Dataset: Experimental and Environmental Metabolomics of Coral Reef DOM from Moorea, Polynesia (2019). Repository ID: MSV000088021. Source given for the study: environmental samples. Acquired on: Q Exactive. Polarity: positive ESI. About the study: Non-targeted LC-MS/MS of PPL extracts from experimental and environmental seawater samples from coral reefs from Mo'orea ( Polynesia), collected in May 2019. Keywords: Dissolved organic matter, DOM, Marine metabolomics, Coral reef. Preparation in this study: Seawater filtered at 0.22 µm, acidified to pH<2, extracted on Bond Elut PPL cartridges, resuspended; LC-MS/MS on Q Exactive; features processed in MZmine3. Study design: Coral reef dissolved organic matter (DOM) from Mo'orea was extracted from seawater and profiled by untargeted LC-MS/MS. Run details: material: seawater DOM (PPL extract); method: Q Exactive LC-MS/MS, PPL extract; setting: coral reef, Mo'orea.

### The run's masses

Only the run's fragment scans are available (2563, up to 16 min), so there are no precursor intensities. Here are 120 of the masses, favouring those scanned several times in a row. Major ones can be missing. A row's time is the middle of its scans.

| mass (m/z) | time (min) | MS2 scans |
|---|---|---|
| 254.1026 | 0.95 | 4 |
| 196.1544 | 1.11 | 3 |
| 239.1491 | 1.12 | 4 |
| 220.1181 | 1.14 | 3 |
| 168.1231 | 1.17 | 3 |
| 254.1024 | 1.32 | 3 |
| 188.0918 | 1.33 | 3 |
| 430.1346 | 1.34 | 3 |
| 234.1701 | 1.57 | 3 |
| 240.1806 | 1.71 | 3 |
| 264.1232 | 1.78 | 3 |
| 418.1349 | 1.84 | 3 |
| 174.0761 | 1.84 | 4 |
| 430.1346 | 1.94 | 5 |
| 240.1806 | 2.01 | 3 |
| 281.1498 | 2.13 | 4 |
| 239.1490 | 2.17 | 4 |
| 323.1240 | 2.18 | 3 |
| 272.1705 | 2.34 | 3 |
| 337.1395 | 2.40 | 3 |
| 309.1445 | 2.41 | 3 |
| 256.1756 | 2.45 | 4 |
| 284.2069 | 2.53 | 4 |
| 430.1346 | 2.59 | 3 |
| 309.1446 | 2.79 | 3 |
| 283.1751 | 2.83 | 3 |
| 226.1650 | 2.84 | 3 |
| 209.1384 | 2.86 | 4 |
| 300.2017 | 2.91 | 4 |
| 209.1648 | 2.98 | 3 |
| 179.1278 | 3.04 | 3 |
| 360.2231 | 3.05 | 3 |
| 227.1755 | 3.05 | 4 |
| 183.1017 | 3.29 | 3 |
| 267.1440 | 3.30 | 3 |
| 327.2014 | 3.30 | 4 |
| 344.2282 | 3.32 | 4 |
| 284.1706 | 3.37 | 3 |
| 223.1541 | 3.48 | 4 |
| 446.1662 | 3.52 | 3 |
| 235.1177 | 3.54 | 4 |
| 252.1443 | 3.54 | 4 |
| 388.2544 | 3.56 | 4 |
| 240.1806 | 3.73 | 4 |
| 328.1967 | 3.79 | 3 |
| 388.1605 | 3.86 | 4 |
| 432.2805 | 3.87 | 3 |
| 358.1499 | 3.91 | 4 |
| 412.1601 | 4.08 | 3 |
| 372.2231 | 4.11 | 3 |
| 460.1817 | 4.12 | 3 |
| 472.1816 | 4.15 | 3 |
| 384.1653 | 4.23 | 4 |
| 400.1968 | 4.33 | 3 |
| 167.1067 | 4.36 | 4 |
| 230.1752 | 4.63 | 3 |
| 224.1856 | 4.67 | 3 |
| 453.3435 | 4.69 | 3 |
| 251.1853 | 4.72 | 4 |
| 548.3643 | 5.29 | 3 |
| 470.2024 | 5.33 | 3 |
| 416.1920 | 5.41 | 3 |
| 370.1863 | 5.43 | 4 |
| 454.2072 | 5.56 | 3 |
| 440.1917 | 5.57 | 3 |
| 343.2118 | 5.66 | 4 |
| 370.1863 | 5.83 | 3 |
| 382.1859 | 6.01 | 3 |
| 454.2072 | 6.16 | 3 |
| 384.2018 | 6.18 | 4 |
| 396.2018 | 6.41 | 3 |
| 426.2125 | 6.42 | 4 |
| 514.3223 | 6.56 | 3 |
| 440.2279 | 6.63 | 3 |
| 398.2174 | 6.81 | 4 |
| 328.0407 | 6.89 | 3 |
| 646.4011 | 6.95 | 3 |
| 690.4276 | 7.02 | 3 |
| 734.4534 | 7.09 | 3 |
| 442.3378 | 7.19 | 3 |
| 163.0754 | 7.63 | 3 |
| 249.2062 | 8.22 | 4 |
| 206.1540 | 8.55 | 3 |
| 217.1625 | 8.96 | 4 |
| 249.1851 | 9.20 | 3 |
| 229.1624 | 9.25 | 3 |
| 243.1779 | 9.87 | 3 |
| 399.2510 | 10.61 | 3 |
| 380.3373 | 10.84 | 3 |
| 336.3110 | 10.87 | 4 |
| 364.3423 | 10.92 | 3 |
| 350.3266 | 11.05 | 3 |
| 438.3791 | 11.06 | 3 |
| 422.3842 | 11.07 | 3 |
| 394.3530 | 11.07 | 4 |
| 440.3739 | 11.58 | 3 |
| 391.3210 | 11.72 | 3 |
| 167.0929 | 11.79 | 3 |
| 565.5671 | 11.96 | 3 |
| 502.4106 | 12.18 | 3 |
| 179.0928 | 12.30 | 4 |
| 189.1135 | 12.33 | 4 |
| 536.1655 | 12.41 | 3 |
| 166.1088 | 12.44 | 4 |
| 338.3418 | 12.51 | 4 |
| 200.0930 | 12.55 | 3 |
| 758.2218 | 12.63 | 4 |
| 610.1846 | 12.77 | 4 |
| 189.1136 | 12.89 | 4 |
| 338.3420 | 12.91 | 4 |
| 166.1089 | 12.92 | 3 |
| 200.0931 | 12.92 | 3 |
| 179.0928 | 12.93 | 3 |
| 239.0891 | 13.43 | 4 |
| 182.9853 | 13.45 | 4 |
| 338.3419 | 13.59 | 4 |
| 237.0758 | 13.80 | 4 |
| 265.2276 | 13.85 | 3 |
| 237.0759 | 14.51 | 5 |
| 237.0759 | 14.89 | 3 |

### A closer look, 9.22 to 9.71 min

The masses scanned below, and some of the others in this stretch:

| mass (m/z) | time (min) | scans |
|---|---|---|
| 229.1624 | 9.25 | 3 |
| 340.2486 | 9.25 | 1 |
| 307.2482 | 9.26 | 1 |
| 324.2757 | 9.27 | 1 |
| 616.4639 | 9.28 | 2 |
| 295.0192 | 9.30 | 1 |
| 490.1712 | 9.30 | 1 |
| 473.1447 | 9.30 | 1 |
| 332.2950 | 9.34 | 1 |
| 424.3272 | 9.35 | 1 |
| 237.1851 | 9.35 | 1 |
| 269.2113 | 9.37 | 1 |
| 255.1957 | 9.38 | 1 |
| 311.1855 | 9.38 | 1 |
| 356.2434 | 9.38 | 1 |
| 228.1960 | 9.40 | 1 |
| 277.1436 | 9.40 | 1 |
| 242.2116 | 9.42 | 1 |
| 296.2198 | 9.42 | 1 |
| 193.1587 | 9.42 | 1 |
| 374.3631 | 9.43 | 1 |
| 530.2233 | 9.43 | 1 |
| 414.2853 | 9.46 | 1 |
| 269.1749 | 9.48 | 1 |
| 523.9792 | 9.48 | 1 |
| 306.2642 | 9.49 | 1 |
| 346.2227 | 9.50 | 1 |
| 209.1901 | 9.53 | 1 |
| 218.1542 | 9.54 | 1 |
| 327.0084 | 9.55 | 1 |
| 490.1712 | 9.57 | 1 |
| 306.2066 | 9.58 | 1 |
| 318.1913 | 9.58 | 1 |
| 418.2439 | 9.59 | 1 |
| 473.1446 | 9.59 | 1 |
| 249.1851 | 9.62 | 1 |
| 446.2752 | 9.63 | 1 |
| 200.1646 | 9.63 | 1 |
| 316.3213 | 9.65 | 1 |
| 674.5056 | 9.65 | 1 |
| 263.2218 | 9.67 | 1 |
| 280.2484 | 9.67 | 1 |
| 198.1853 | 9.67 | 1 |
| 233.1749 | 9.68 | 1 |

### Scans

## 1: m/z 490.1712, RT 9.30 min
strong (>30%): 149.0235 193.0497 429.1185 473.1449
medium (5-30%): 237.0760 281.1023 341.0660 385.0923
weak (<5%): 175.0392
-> C24H28NO10+; most likely C24H24O10 as [M+NH4]+. No structure assigned. Class: Carboxylic acids and derivatives.
Peaks: 149.0235 C8H5O3+; 193.0497 C10H9O4+; 237.0760 C12H13O5+; 281.1023 C14H17O6+; 341.0660 C18H13O7+ loss of C6H15NO3; 385.0923 C20H17O8+ loss of C4H11NO2; 429.1185 C22H21O9+ loss of C2H7NO; 473.1449 C24H25O10+ loss of NH3
Candidates for C24H24O10 [M+NH4]+, with the chance of each: O=C1OCCOCCOC(=O)c2ccc(cc2)C(=O)OCCOCCOC(=O)c2ccc1cc2: 22%; O=C1OCCOCCOC(=O)c2cccc(c2)C(=O)OCCOCCOC(=O)c2cccc1c2: 13%; O=C1OCCOCCOC(=O)c2ccccc2C(=O)OCCOCCOC(=O)c2ccccc21: 5%; other: 60%

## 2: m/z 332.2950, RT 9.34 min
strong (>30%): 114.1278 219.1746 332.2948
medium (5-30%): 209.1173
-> Composition C22H38NO+; not identified further.
Peaks: 114.1278 C7H16N+; 219.1746 C15H23O+ loss of C7H15N; 332.2948 C22H38NO+ (precursor)

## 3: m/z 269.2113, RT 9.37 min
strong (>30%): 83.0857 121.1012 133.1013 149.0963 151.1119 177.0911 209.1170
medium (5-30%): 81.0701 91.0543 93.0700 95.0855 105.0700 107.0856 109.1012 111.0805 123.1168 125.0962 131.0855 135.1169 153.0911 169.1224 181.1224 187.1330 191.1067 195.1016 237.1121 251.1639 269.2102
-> Composition C16H29O3+; not identified further. A better scan would help confirm this.
Peaks: 81.0701 C6H9+ loss of C10H20O3; 83.0857 C6H11+ loss of C10H18O3; 91.0543 C7H7+; 93.0700 C7H9+ loss of C9H20O3; 95.0855 C7H11+ loss of C9H18O3; 105.0700 C8H9+; 107.0856 C8H11+ loss of C8H18O3; 109.1012 C8H13+ loss of C8H16O3; 111.0805 C7H11O+ loss of C9H18O2; 121.1012 C9H13+ loss of C7H16O3; 123.1168 C9H15+ loss of C7H14O3; 125.0962 C8H13O+ loss of C8H16O2; 131.0855 C10H11+; 133.1013 C10H13+; 135.1169 C10H15+ loss of C6H14O3; 151.1119 C10H15O+ loss of C6H14O2; 153.0911 C9H13O2+ loss of C7H16O; 169.1224 C10H17O2+ loss of C6H12O; 181.1224 C11H17O2+ loss of C5H12O; 187.1330 C10H19O3+ loss of C6H10; 269.2102 C16H29O3+ (precursor)

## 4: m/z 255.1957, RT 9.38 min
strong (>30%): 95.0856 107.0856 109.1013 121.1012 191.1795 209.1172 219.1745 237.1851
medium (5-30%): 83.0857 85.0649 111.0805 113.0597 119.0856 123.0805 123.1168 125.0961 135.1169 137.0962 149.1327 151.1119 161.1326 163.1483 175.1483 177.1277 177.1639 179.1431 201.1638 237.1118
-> Composition C15H27O3+; not identified further.
Peaks: 83.0857 C6H11+ loss of C9H16O3; 85.0649 C5H9O+ loss of C10H18O2; 95.0856 C7H11+ loss of C8H16O3; 107.0856 C8H11+ loss of C7H16O3; 109.1013 C8H13+ loss of C7H14O3; 111.0805 C7H11O+ loss of C8H16O2; 113.0597 C6H9O2+ loss of C9H18O; 119.0856 C9H11+; 121.1012 C9H13+ loss of C6H14O3; 123.0805 C8H11O+ loss of C7H16O2; 123.1168 C9H15+ loss of C6H12O3; 125.0961 C8H13O+ loss of C7H14O2; 135.1169 C10H15+ loss of C5H12O3; 137.0962 C9H13O+ loss of C6H14O2; 149.1327 C11H17+ loss of C4H10O3; 151.1119 C10H15O+ loss of C5H12O2; 161.1326 C12H17+; 163.1483 C12H19+ loss of C3H8O3; 175.1483 C13H19+; 177.1277 C12H17O+; 177.1639 C13H21+ loss of C2H6O3; 179.1431 C12H19O+ loss of C3H8O2; 191.1795 C14H23+ loss of CH2O2 + H2O; 201.1638 C15H21+ loss of 3 H2O; 219.1745 C15H23O+ loss of 2 H2O; 237.1851 C15H25O2+ loss of H2O

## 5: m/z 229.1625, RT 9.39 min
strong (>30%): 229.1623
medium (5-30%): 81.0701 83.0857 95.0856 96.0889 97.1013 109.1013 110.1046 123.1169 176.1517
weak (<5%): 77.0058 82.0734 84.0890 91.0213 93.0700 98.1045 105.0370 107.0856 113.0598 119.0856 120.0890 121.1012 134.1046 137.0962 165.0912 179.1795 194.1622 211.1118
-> C13H25OS+; most likely C13H24OS as [M+H]+. No structure assigned.
Peaks: 77.0058 C2H5OS+ loss of C11H20; 81.0701 C6H9+ loss of C7H16OS; 83.0857 C6H11+ loss of C7H14OS; 91.0213 C3H7OS+ loss of C10H18; 93.0700 C7H9+; 95.0856 C7H11+ loss of C6H14OS; 97.1013 C7H13+ loss of C6H12OS; 105.0370 C4H9OS+ loss of C9H16; 107.0856 C8H11+; 109.1013 C8H13+ loss of C5H12OS; 119.0856 C9H11+; 121.1012 C9H13+; 123.1169 C9H15+ loss of C4H10OS; 137.0962 C9H13O+; 179.1795 C13H23+ loss of H2OS; 229.1623 C13H25OS+ (precursor)

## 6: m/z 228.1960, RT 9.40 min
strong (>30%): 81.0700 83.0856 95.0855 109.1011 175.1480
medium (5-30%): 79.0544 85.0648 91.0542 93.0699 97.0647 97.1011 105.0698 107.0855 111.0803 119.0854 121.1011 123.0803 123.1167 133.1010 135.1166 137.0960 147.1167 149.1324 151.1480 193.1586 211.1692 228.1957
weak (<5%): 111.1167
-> Composition C13H26NO2+; not identified further. Class: Fatty Acyls.
Peaks: 79.0544 C6H7+; 81.0700 C6H9+ loss of C7H17NO2; 83.0856 C6H11+ loss of C7H15NO2; 85.0648 C5H9O+ loss of C8H17NO; 91.0542 C7H7+; 93.0699 C7H9+; 95.0855 C7H11+ loss of C6H15NO2; 97.0647 C6H9O+ loss of C7H17NO; 97.1011 C7H13+ loss of C6H13NO2; 105.0698 C8H9+; 107.0855 C8H11+; 109.1011 C8H13+ loss of C5H13NO2; 111.0803 C7H11O+ loss of C6H15NO; 111.1167 C8H15+ loss of C5H11NO2; 119.0854 C9H11+; 121.1011 C9H13+; 123.0803 C8H11O+; 123.1167 C9H15+ loss of C4H11NO2; 133.1010 C10H13+; 135.1166 C10H15+; 147.1167 C11H15+; 149.1324 C11H17+; 151.1480 C11H19+ loss of C2H7NO2; 175.1480 C13H19+ loss of 2 H2O + NH3; 193.1586 C13H21O+ loss of H2O + NH3; 211.1692 C13H23O2+ loss of NH3; 228.1957 C13H26NO2+ (precursor)

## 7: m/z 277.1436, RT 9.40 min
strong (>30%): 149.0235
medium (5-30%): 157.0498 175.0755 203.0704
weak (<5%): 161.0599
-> Composition C16H21O4+; not identified further.
Peaks: 149.0235 C8H5O3+ loss of C8H16O; 157.0498 C7H9O4+ loss of C9H12; 175.0755 C11H11O2+ loss of C5H10O2; 203.0704 C12H11O3+ loss of C4H10O

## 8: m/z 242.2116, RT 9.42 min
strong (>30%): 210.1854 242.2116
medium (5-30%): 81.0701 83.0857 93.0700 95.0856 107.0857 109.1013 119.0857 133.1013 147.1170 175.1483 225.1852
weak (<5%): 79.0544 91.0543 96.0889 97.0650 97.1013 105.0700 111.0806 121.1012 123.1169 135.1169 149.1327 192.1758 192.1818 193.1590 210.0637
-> Composition C14H28NO2+; not identified further.
Peaks: 79.0544 C6H7+; 81.0701 C6H9+ loss of C8H19NO2; 83.0857 C6H11+ loss of C8H17NO2; 91.0543 C7H7+; 93.0700 C7H9+; 95.0856 C7H11+ loss of C7H17NO2; 97.0650 C6H9O+ loss of C8H19NO; 97.1013 C7H13+ loss of C7H15NO2; 105.0700 C8H9+; 107.0857 C8H11+; 109.1013 C8H13+ loss of C6H15NO2; 111.0806 C7H11O+ loss of C7H17NO; 119.0857 C9H11+; 121.1012 C9H13+; 123.1169 C9H15+ loss of C5H13NO2; 133.1013 C10H13+; 147.1170 C11H15+; 149.1327 C11H17+; 175.1483 C13H19+; 192.1758 C13H22N+; 193.1590 C13H21O+; 210.1854 C13H24NO+ loss of CH4O; 225.1852 C14H25O2+ loss of NH3; 242.2116 C14H28NO2+ (precursor)

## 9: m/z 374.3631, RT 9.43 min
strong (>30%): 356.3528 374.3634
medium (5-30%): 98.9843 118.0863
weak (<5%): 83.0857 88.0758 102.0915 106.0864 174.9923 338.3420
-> C22H48NO3+; most likely C22H47NO3 as [M+H]+. No structure assigned.
Peaks: 88.0758 C4H10NO+; 106.0864 C4H12NO2+; 118.0863 C5H12NO2+; 338.3420 C22H44NO+ loss of 2 H2O; 356.3528 C22H46NO2+ loss of H2O; 374.3634 C22H48NO3+ (precursor)
Candidates for C22H47NO3 [M+H]+, with the chance of each: 1-[bis(2-hydroxyethyl)amino]octadecan-2-ol, CCCCCCCCCCCCCCCCC(O)CN(CCO)CCO: 39%; other: 61%

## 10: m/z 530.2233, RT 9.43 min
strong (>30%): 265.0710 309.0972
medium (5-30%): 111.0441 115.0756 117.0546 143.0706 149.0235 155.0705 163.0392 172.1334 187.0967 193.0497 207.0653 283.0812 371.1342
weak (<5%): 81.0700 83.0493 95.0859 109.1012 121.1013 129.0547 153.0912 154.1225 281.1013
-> Composition C24H36NO12+; not identified further.
Peaks: 83.0493 C5H7O+; 111.0441 C6H7O2+; 115.0756 C6H11O2+; 117.0546 C5H9O3+; 143.0706 C7H11O3+; 149.0235 C8H5O3+; 155.0705 C8H11O3+; 163.0392 C9H7O3+; 172.1334 C9H18NO2+; 187.0967 C9H15O4+; 193.0497 C10H9O4+; 207.0653 C11H11O4+; 265.0710 C13H13O6+; 283.0812 C13H15O7+; 309.0972 C15H17O7+; 371.1342 C17H23O9+ loss of C7H13NO3

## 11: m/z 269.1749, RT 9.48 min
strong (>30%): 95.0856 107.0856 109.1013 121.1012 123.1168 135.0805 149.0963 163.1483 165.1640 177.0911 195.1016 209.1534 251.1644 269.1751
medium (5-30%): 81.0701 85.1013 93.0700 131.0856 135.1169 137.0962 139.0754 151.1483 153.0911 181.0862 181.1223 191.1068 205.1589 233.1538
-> Composition C15H25O4+; not identified further.
Peaks: 81.0701 C6H9+ loss of C9H16O4; 85.1013 C6H13+ loss of C9H12O4; 93.0700 C7H9+ loss of C8H16O4; 95.0856 C7H11+ loss of C8H14O4; 107.0856 C8H11+ loss of C7H14O4; 109.1013 C8H13+ loss of C7H12O4; 121.1012 C9H13+ loss of C6H12O4; 123.1168 C9H15+ loss of C6H10O4; 131.0856 C10H11+; 135.0805 C9H11O+ loss of C6H14O3; 135.1169 C10H15+ loss of C5H10O4; 137.0962 C9H13O+ loss of C6H12O3; 139.0754 C8H11O2+ loss of C7H14O2; 149.0963 C10H13O+ loss of C5H12O3; 151.1483 C11H19+ loss of C4H6O4; 153.0911 C9H13O2+ loss of C6H12O2; 163.1483 C12H19+ loss of C3H6O4; 165.1640 C12H21+ loss of C3H4O4; 181.0862 C10H13O3+ loss of C5H12O; 181.1223 C11H17O2+ loss of C4H8O2; 191.1068 C12H15O2+; 195.1016 C11H15O3+ loss of C4H10O; 205.1589 C14H21O+ loss of CH2O2 + H2O; 209.1534 C13H21O2+ loss of C2H4O2; 233.1538 C15H21O2+ loss of 2 H2O; 251.1644 C15H23O3+ loss of H2O; 269.1751 C15H25O4+ (precursor)

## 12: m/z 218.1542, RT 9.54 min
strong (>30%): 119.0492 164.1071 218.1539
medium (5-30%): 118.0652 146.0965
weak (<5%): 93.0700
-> C14H20NO+; most likely C14H19NO as [M+H]+. No structure assigned. Class: Benzene and substituted derivatives.
Peaks: 118.0652 C8H8N+ loss of C6H12O; 119.0492 C8H7O+ loss of C6H13N; 146.0965 C10H12N+ loss of C4H8O; 164.1071 C10H14NO+ loss of C4H6; 218.1539 C14H20NO+ (precursor)

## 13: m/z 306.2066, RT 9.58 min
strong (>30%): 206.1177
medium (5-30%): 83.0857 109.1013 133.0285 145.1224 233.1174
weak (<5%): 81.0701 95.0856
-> Composition C18H28NO3+; not identified further.
Peaks: 81.0701 C6H9+; 83.0857 C6H11+; 109.1013 C8H13+ loss of C10H15NO3; 133.0285 C8H5O2+ loss of C10H23NO; 145.1224 C8H17O2+ loss of C10H11NO; 206.1177 C12H16NO2+ loss of C6H12O; 233.1174 C14H17O3+ loss of C4H11N

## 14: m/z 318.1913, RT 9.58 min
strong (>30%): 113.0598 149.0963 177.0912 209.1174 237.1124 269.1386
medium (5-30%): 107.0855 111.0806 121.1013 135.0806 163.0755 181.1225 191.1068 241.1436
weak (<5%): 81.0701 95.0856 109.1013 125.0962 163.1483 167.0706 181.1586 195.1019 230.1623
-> C15H28NO6+; most likely C15H24O6 as [M+NH4]+. No structure assigned.
Peaks: 81.0701 C6H9+; 95.0856 C7H11+; 107.0855 C8H11+; 111.0806 C7H11O+; 113.0598 C6H9O2+; 121.1013 C9H13+ loss of C6H15NO6; 135.0806 C9H11O+; 149.0963 C10H13O+; 163.0755 C10H11O2+; 181.1225 C11H17O2+ loss of C4H11NO4; 181.1586 C12H21O+ loss of C3H7NO5; 191.1068 C12H15O2+; 209.1174 C12H17O3+; 237.1124 C13H17O4+; 241.1436 C13H21O4+ loss of C2H7NO2; 269.1386 C14H21O5+

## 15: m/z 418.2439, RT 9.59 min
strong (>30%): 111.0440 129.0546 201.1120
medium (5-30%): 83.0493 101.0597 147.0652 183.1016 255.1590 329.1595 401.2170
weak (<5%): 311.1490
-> C20H32O8, [M+NH4]+: (AA-BD)2 cylic or an isomer (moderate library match). O=C1CCCCC(=O)OCCCCOC(=O)CCCCC(=O)OCCCCO1.
Peaks: 83.0493 C5H7O+; 101.0597 C5H9O2+; 111.0440 C6H7O2+; 129.0546 C6H9O3+; 147.0652 C6H11O4+; 183.1016 C10H15O3+; 201.1120 C10H17O4+; 255.1590 C14H23O4+ loss of C6H13NO4; 401.2170 C20H33O8+ loss of NH3

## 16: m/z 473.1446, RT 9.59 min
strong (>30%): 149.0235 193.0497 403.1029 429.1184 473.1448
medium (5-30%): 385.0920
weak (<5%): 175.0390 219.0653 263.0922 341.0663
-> Composition C24H25O10+; not identified further.
Peaks: 149.0235 C8H5O3+; 193.0497 C10H9O4+; 341.0663 C18H13O7+ loss of C6H12O3; 385.0920 C20H17O8+ loss of C4H8O2; 403.1029 C20H19O9+ loss of C4H6O; 429.1184 C22H21O9+ loss of C2H4O; 473.1448 C24H25O10+ (precursor)

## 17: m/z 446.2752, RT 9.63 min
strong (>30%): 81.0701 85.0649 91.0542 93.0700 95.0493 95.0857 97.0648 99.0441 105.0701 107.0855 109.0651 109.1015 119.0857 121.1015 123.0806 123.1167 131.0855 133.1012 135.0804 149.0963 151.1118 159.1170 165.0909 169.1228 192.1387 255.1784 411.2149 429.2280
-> Composition C22H40NO8+; not identified further.
Peaks: 81.0701 C6H9+; 85.0649 C5H9O+; 91.0542 C7H7+; 93.0700 C7H9+; 95.0493 C6H7O+; 95.0857 C7H11+; 97.0648 C6H9O+; 99.0441 C5H7O2+; 105.0701 C8H9+; 107.0855 C8H11+; 109.0651 C7H9O+; 109.1015 C8H13+; 119.0857 C9H11+; 121.1015 C9H13+; 123.0806 C8H11O+; 123.1167 C9H15+; 131.0855 C10H11+; 133.1012 C10H13+; 135.0804 C9H11O+; 149.0963 C10H13O+; 151.1118 C10H15O+; 159.1170 C12H15+; 165.0909 C10H13O2+; 169.1228 C10H17O2+; 192.1387 C12H18NO+

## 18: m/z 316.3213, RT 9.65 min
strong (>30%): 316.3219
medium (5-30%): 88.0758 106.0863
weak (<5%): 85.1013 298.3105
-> Composition C19H42NO2+; not identified further.
Peaks: 85.1013 C6H13+; 298.3105 C19H40NO+ loss of H2O; 316.3219 C19H42NO2+ (precursor)

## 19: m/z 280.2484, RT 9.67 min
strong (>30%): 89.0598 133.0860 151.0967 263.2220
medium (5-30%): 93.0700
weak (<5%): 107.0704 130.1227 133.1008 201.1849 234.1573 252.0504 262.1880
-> [M+NH4]+ of C14H30O4; a weak lead is 2-[2-(2-octoxyethoxy)ethoxy]ethanol, CCCCCCCCOCCOCCOCCO or something close to it. Class: Organooxygen compounds.
Peaks: 93.0700 C7H9+; 107.0704 C4H11O3+ loss of C10H23NO; 133.1008 C10H13+; 151.0967 C6H15O4+ loss of C8H19N; 201.1849 C12H25O2+; 263.2220 C14H31O4+ loss of NH3
Candidates for C14H30O4 [M+NH4]+, with the chance of each: 2-[2-(2-octoxyethoxy)ethoxy]ethanol, CCCCCCCCOCCOCCOCCO: 43%; other: 57%

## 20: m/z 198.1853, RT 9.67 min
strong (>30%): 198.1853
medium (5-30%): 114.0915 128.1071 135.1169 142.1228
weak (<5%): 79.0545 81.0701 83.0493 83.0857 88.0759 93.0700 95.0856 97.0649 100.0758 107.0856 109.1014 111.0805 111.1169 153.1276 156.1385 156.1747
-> Tentatively the lipid FA 10:1 amide of dimethylamine (C12H23NO, [M+H]+).
Peaks: 81.0701 C6H9+ loss of C6H15NO; 83.0857 C6H11+ loss of C6H13NO; 88.0759 C4H10NO+ loss of C8H14; 93.0700 C7H9+; 95.0856 C7H11+ loss of C5H13NO; 97.0649 C6H9O+ loss of C6H15N; 100.0758 C5H10NO+ loss of C7H14; 107.0856 C8H11+; 109.1014 C8H13+ loss of C4H11NO; 111.0805 C7H11O+ loss of C5H13N; 111.1169 C8H15+ loss of C4H9NO; 114.0915 C6H12NO+ loss of C6H12; 128.1071 C7H14NO+ loss of C5H10; 135.1169 C10H15+; 142.1228 C8H16NO+ loss of C4H8; 153.1276 C10H17O+ loss of C2H7N; 156.1385 C9H18NO+ loss of C3H6; 156.1747 C10H22N+ loss of C2H2O; 198.1853 C12H24NO+ (precursor)

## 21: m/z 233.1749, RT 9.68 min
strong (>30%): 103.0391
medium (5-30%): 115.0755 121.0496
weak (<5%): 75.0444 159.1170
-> C12H25O4+; most likely C12H24O4 as [M+H]+. No structure assigned.
Peaks: 75.0444 C3H7O2+ loss of C9H18O2; 103.0391 C4H7O3+ loss of C8H18O; 115.0755 C6H11O2+ loss of C6H14O2; 121.0496 C4H9O4+ loss of C8H16

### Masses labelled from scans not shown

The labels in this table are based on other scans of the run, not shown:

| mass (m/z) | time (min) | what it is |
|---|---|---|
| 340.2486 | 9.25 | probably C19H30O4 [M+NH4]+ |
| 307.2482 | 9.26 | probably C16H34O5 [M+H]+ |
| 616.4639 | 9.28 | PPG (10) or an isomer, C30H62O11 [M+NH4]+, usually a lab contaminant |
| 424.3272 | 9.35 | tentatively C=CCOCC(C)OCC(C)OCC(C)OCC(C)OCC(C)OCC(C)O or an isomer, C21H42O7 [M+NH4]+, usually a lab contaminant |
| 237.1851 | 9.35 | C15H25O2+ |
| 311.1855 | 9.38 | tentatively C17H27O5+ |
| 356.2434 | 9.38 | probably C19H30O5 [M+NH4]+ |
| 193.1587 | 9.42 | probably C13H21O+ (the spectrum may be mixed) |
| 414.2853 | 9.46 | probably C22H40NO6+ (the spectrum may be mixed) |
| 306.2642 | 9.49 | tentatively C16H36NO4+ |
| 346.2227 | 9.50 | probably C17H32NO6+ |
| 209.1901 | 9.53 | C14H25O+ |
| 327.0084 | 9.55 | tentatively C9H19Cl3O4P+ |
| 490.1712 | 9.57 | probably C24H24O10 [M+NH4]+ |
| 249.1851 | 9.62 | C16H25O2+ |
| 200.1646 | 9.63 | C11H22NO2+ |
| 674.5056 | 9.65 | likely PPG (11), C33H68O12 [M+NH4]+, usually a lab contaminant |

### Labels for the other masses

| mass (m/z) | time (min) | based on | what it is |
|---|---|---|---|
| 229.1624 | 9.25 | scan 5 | probably C13H24OS [M+H]+ |
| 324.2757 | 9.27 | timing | probably [M+NH4]+ of the molecule that gives 307.2482 (C16H34O5) |
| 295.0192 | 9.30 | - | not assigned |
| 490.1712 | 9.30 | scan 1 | probably C24H24O10 [M+NH4]+ |
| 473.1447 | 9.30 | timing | probably [M+H]+ of the molecule that gives 490.1712 (C24H24O10) |
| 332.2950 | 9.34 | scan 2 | C22H38NO+ |
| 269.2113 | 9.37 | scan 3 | probably C16H29O3+ |
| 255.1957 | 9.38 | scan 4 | C15H27O3+ |
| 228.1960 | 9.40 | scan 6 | C13H26NO2+ |
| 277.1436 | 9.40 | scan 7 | C16H21O4+ |
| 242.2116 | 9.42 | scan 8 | C14H28NO2+ |
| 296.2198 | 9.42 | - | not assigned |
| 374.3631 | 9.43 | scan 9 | probably C22H47NO3 [M+H]+ |
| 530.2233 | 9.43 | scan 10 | C24H36NO12+ |
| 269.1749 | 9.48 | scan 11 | C15H25O4+ |
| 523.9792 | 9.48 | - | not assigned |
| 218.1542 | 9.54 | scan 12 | probably C14H19NO [M+H]+ |
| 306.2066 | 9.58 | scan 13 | C18H28NO3+ |
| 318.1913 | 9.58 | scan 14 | probably C15H24O6 [M+NH4]+ |
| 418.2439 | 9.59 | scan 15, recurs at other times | tentatively (AA-BD)2 cylic or an isomer, C20H32O8 [M+NH4]+, usually a lab contaminant (perhaps background, or a peak's tail) |
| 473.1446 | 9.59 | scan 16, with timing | probably [M+H]+ of the molecule that gives 490.1712 (C24H24O10) |
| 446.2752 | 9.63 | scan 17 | C22H40NO8+ |
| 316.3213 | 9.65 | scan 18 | C19H42NO2+ |
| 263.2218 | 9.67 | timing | probably [M+H]+ of the molecule that gives 280.2484 (tentatively 2-[2-(2-octoxyethoxy)ethoxy]ethanol or an isomer), usually a lab contaminant |
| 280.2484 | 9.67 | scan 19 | tentatively 2-[2-(2-octoxyethoxy)ethoxy]ethanol or an isomer, C14H30O4 [M+NH4]+, usually a lab contaminant |
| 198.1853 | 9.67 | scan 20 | tentatively FA 10:1 amide of dimethylamine, C12H23NO [M+H]+, usually a lab contaminant |
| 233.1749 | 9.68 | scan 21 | probably C12H24O4 [M+H]+ |

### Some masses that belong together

- At 9.26 min, 2 masses probably come from one molecule, C16H34O5: 307.2482 [M+H]+ and 324.2757 [M+NH4]+.
- At 9.30 min, 2 masses probably come from one molecule, C24H24O10: 490.1712 [M+NH4]+ and 473.1447 [M+H]+.
- At 9.57 min, 2 masses probably come from one molecule, C24H24O10: 490.1712 [M+NH4]+ and 473.1446 [M+H]+.
- At 9.67 min, 2 masses probably come from one molecule, tentatively 2-[2-(2-octoxyethoxy)ethoxy]ethanol or an isomer (C14H30O4), usually a lab contaminant: 280.2484 [M+NH4]+ and 263.2218 [M+H]+.